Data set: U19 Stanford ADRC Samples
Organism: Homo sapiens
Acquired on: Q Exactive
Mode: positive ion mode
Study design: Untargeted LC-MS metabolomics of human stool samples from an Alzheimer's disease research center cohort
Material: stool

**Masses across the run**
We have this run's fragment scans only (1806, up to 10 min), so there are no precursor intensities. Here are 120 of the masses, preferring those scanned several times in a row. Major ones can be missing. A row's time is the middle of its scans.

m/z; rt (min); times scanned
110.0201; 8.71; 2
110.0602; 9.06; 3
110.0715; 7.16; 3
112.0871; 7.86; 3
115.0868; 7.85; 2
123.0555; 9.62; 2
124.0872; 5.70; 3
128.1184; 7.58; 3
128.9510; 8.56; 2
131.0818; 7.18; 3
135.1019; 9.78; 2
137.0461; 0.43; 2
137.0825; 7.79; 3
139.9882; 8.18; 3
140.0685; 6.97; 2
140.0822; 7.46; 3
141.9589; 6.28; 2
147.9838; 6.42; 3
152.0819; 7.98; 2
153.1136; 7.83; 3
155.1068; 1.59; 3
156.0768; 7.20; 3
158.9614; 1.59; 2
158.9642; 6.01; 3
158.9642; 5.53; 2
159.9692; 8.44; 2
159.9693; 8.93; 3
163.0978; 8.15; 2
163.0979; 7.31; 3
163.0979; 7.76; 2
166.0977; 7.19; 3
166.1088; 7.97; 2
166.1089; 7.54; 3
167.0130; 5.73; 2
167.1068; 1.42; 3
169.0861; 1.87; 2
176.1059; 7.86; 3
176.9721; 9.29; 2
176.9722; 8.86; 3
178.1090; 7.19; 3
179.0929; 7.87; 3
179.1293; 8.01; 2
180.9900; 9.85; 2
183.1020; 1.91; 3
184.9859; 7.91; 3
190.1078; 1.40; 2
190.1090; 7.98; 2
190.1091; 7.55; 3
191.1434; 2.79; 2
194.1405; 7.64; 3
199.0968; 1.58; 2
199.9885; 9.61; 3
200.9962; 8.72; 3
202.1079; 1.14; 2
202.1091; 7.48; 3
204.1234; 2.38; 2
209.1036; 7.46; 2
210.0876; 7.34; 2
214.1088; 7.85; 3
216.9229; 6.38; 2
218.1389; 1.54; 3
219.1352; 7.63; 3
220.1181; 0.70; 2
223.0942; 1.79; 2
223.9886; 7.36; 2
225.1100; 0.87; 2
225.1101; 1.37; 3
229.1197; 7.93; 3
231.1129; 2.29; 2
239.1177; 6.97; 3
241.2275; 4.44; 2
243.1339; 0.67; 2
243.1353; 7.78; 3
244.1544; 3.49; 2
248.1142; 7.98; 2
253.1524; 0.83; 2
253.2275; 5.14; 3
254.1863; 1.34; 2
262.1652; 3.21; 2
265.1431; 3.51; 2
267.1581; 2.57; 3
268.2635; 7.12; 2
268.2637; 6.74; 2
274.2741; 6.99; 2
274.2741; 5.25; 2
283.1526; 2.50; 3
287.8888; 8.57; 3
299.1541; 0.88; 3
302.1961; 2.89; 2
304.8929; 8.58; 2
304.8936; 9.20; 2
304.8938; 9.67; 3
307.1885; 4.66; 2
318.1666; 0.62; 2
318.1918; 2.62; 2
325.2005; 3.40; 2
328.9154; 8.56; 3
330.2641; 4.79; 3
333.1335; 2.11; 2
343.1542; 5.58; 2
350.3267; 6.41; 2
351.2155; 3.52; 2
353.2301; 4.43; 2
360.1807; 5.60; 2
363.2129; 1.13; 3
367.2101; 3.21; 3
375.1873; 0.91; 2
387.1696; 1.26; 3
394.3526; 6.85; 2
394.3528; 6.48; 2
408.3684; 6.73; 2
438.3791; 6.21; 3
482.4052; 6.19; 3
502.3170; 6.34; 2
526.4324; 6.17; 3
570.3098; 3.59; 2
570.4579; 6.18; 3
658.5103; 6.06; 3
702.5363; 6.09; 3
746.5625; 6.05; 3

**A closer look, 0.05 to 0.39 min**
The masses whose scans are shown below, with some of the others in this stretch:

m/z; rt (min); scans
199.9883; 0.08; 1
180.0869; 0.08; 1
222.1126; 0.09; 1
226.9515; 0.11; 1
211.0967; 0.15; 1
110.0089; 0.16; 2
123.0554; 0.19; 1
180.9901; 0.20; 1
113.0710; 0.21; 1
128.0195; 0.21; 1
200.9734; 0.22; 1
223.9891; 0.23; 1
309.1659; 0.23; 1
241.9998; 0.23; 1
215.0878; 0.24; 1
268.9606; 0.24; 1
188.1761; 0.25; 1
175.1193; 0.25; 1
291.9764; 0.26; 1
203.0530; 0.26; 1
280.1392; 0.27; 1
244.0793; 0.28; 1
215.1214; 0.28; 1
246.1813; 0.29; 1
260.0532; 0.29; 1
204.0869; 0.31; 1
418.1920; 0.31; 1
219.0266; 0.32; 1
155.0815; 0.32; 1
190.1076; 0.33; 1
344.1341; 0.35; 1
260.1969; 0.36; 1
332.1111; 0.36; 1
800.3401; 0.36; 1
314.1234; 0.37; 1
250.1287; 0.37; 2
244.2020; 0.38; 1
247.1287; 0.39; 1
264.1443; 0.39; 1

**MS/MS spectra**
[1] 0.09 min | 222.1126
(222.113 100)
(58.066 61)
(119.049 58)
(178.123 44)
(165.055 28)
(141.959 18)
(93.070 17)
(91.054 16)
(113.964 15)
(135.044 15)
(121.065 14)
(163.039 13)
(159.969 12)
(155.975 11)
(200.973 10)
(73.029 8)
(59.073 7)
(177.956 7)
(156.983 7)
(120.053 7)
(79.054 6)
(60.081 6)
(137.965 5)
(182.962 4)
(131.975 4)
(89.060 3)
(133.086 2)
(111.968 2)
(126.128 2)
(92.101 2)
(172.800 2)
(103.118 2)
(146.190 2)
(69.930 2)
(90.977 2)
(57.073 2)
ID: Fragments: 119.049 C8H7O+, 58.066 C3H8N+. The ion is C12H16NO3+.

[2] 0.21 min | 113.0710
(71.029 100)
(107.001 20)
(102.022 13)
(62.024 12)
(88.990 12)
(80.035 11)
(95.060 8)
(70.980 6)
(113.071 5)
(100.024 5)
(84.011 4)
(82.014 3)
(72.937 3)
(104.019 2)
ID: The ion is C5H9N2O+. May be an in-source fragment. Much of the strong signal is not assigned to this ion.

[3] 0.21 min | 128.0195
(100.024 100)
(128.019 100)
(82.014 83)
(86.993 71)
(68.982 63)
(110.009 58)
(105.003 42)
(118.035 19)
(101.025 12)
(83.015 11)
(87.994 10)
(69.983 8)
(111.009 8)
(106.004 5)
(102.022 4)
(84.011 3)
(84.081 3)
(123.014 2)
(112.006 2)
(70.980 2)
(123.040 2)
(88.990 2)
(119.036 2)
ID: Probably not a sample metabolite as such: magnesium adduct ion, MgC3H6NO3+.

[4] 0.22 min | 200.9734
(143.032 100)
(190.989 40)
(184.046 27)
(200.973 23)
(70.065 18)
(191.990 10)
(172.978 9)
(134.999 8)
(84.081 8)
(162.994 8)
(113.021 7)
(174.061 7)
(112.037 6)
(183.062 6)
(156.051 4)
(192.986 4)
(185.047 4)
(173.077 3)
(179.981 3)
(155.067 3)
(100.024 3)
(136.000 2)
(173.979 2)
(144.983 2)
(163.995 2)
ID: Unknown.

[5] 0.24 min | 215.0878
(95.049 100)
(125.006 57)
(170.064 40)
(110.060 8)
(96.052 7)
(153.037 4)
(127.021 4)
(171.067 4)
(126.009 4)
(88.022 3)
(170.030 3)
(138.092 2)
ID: Not annotated.

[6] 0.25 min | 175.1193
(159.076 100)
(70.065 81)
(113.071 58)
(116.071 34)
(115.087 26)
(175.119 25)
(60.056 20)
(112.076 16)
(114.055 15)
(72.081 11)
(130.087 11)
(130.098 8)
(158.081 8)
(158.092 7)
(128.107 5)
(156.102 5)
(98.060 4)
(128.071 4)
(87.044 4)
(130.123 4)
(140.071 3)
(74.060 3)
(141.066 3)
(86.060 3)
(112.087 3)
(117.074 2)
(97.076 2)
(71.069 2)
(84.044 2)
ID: Assigned product ions: 116.071 C5H10NO2+, 115.087 C5H11N2O+, 114.055 C5H8NO2+, 113.071 C5H9N2O+, 72.081 C4H10N+, 70.065 C4H8N+. Likely Arginine, NC(N)=NCCCC(N)C(=O)O (C6H14N4O2, [M+H]+). Class: Carboxylic acids and derivatives.
Ranked candidates for C6H14N4O2 [M+H]+: Arginine, NC(N)=NCCCC(N)C(=O)O, p=90%; none of these, p=10%

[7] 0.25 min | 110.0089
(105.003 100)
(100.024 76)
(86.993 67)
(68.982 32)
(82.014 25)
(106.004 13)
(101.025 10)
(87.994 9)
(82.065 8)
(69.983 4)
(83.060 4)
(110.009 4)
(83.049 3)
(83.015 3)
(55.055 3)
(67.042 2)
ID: Probably not a sample metabolite as such: magnesium adduct ion, MgC3H4NO2+.

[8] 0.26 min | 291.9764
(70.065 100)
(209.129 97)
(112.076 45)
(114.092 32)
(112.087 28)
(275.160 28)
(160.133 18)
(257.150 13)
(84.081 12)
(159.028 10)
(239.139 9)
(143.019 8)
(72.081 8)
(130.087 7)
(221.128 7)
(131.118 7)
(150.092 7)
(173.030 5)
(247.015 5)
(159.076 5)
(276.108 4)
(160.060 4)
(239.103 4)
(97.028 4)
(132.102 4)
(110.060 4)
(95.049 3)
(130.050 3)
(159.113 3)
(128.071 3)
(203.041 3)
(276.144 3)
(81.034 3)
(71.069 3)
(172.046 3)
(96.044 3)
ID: Fragments with one fitting formula: 84.081 C5H10N+, 72.081 C4H10N+, 70.065 C4H8N+. Commonly read as 70.065 (proline immonium), though other structures fit.

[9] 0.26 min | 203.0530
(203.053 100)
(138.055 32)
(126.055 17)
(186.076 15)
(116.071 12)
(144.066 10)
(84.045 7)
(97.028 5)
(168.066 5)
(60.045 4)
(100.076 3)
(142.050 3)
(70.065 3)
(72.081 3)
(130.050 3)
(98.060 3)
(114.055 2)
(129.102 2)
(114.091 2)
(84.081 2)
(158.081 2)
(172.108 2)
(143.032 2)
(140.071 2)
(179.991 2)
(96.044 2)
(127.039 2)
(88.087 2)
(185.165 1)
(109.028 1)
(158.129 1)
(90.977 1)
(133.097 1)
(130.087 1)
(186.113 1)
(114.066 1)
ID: Best ion formula, uncertain: C6H12NaO6+. A better scan would help confirm this.

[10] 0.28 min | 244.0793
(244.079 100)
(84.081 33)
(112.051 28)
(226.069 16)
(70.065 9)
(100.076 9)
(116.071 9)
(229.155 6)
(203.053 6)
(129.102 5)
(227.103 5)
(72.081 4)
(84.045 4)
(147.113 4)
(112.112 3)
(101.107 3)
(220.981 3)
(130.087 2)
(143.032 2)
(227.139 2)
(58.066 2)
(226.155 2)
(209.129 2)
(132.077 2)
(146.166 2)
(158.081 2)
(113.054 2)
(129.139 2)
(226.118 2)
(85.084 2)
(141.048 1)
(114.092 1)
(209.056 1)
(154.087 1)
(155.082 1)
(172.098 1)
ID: Losses from the precursor: H2O to 226.069. Assigned ions: 226.069 C8H13NNaO5+, 100.076 C5H10NO+, 84.081 C5H10N+, 70.065 C4H8N+. C8H15NNaO6+; most likely C8H15NO6 as [M+Na]+. No structure assigned. Class: Organooxygen compounds.
Ranked candidates for C8H15NO6 [M+Na]+: N-acetylglucosamine, CC(=O)NC1C(O)OC(CO)C(O)C1O, p=25%; CN(C=O)C1C(O)OC(CO)C(O)C1O, p=14%; N-Acetyl-D-Mannosamine, CC(=O)NC(C=O)C(O)C(O)C(O)CO, p=9%; none of these, p=52%

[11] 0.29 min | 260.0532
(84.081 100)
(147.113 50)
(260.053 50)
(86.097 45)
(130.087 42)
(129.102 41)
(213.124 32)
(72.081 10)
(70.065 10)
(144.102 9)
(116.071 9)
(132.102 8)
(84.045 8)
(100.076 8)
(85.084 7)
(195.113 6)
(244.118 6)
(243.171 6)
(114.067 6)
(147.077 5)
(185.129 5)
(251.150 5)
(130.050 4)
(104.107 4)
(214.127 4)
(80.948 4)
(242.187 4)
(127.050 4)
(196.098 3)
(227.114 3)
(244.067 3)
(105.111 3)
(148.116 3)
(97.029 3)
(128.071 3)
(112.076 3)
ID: Comes out with scan 10, and the two masses fit one molecule, C8H15NO6, as [M+Na]+ there and [M+K]+ here. Without that clue: Best ion formula, uncertain: C6H15NO8P+. A better scan would help confirm this.

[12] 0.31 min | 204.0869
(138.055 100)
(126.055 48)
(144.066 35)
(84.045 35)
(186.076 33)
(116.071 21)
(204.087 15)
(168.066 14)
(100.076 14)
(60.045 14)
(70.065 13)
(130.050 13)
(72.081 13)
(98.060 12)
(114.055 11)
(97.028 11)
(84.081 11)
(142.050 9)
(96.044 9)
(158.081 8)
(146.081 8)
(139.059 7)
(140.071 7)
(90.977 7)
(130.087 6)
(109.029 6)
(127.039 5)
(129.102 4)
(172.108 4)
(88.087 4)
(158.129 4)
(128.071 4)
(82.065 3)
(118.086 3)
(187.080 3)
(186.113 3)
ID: Losses from the precursor: H2O to 186.076, 2 H2O to 168.066, C2H4O2 to 144.066. Peaks explained: 186.076 C8H12NO4+, 144.066 C6H10NO3+, 138.055 C7H8NO2+, 126.055 C6H8NO2+, 116.071 C5H10NO2+, 84.045 C4H6NO+. Likely N-acetylglucosamine, CC(=O)NC1C(O)OC(CO)C(O)C1O or a close isomer (C8H15NO6, [M+H-H2O]+). Class: Organooxygen compounds.
Ranked candidates for C8H15NO6 [M+H-H2O]+: N-acetylglucosamine, CC(=O)NC1C(O)OC(CO)C(O)C1O, p=43%; N-Acetyl-D-Mannosamine, CC(=O)NC(C=O)C(O)C(O)C(O)CO, p=5%; CC(=O)NC1C(O)C(O)OC(CO)C1O, p=4%; none of these, p=48%

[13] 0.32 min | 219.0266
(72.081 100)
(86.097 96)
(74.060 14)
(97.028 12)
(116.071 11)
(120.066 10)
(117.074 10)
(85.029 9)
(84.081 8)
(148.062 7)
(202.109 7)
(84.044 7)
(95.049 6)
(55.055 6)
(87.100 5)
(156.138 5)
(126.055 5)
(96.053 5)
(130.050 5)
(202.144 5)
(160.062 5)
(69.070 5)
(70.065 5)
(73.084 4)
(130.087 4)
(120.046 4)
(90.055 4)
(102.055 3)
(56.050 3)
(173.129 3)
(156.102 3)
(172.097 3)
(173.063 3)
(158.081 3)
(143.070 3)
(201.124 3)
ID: Fragments with one fitting formula: 97.028 C5H5O2+, 95.049 C6H7O+, 85.029 C4H5O2+, 84.044 C4H6NO+, 74.060 C3H8NO+.

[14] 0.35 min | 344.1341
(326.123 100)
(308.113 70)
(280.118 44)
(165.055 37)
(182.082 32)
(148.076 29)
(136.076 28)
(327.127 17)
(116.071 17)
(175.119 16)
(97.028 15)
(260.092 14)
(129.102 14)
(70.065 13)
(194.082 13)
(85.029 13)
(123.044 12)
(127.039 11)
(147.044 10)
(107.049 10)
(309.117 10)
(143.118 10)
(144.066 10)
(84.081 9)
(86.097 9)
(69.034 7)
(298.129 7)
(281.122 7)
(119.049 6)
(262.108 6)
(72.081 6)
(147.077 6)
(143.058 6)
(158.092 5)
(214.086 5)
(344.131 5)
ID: Losses from the precursor: H2O to 326.123, 2 H2O to 308.113, CH2O2 + H2O to 280.118, C6H10O5 to 182.082. Fragments: 326.123 C15H20NO7+, 308.113 C15H18NO6+, 280.118 C14H18NO5+. C15H22NO8+; most likely C15H21NO8 as [M+H]+. No structure assigned. Class: Carboxylic acids and derivatives.
Ranked candidates for C15H21NO8 [M+H]+: N-(1-deoxy-fructopyranos-1-yl)-tyrosine betaine, O=C(O)C(Cc1ccc(O)cc1)NCC1(O)OCC(O)C(O)C1O, p=18%; N-Fructosyl tyrosine, O=C(O)C(Cc1ccc(O)cc1)NCC1(O)OC(CO)C(O)C1O, p=17%; O=C(O)C(Cc1ccc(O)cc1)NCC(=O)C(O)C(O)C(O)CO, p=3%; none of these, p=62%

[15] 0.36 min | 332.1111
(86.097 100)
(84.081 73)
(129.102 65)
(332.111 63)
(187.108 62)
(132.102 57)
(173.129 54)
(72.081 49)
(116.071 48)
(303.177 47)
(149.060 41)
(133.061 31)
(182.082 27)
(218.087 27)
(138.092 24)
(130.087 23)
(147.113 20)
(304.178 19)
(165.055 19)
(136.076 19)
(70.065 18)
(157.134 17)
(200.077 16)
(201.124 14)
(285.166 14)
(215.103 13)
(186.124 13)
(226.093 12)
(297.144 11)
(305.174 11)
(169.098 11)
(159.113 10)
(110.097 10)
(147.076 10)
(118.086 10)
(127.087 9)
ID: Fragments with one fitting formula: 173.129 C8H17N2O2+, 132.102 C6H14NO2+, 129.102 C6H13N2O+, 86.097 C5H12N+, 84.081 C5H10N+. Commonly read as 86.097 (leucine or isoleucine immonium), 84.081 (lysine or pipecolate immonium), though other structures fit.

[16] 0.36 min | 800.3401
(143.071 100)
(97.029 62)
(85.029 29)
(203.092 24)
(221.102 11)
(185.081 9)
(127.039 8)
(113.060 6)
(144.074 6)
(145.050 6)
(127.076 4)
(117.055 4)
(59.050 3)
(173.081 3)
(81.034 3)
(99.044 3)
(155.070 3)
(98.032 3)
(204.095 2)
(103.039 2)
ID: Fragments with one fitting formula: 143.071 C7H11O3+, 127.039 C6H7O3+, 113.060 C6H9O2+, 97.029 C5H5O2+, 85.029 C4H5O2+.

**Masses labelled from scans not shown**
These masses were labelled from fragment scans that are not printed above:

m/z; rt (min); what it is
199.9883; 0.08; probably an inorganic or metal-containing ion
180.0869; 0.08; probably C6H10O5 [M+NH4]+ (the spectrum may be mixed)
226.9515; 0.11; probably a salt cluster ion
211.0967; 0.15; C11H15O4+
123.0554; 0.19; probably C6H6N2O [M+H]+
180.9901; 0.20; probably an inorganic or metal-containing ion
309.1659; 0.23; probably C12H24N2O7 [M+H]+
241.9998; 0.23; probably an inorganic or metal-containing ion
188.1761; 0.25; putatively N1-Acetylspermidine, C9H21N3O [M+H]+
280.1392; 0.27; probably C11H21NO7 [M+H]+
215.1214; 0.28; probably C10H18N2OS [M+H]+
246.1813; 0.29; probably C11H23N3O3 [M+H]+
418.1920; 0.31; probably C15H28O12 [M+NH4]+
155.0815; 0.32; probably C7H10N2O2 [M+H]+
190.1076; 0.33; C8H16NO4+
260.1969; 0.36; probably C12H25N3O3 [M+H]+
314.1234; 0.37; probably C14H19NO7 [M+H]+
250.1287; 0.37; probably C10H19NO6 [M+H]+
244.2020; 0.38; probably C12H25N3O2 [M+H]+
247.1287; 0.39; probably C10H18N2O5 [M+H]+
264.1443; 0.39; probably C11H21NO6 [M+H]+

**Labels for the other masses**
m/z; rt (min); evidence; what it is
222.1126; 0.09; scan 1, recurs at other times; C12H16NO3+ (perhaps background, or a peak's tail)
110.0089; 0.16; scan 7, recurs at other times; probably a magnesium adduct ion (perhaps background, or a peak's tail)
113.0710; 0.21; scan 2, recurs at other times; probably C5H9N2O+ (the spectrum may be mixed) (perhaps background, or a peak's tail)
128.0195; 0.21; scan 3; probably a magnesium adduct ion
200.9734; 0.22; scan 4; unlabelled
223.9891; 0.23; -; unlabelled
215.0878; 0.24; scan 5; unlabelled
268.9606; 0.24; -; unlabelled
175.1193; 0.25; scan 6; likely Arginine, C6H14N4O2 [M+H]+
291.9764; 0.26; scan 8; unlabelled
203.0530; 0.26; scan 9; tentatively C6H12NaO6+
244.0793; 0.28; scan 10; probably C8H15NO6 [M+Na]+
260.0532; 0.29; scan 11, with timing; tentatively C6H15NO8P+, though it may just be [M+K]+ of the molecule that gives 244.0793 (C8H15NO6)
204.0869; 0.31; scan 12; likely N-acetylglucosamine or an isomer, C8H15NO6 [M+H-H2O]+
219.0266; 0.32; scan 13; unlabelled
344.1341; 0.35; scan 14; probably C15H21NO8 [M+H]+
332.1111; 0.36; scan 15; unlabelled
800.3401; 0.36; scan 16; unlabelled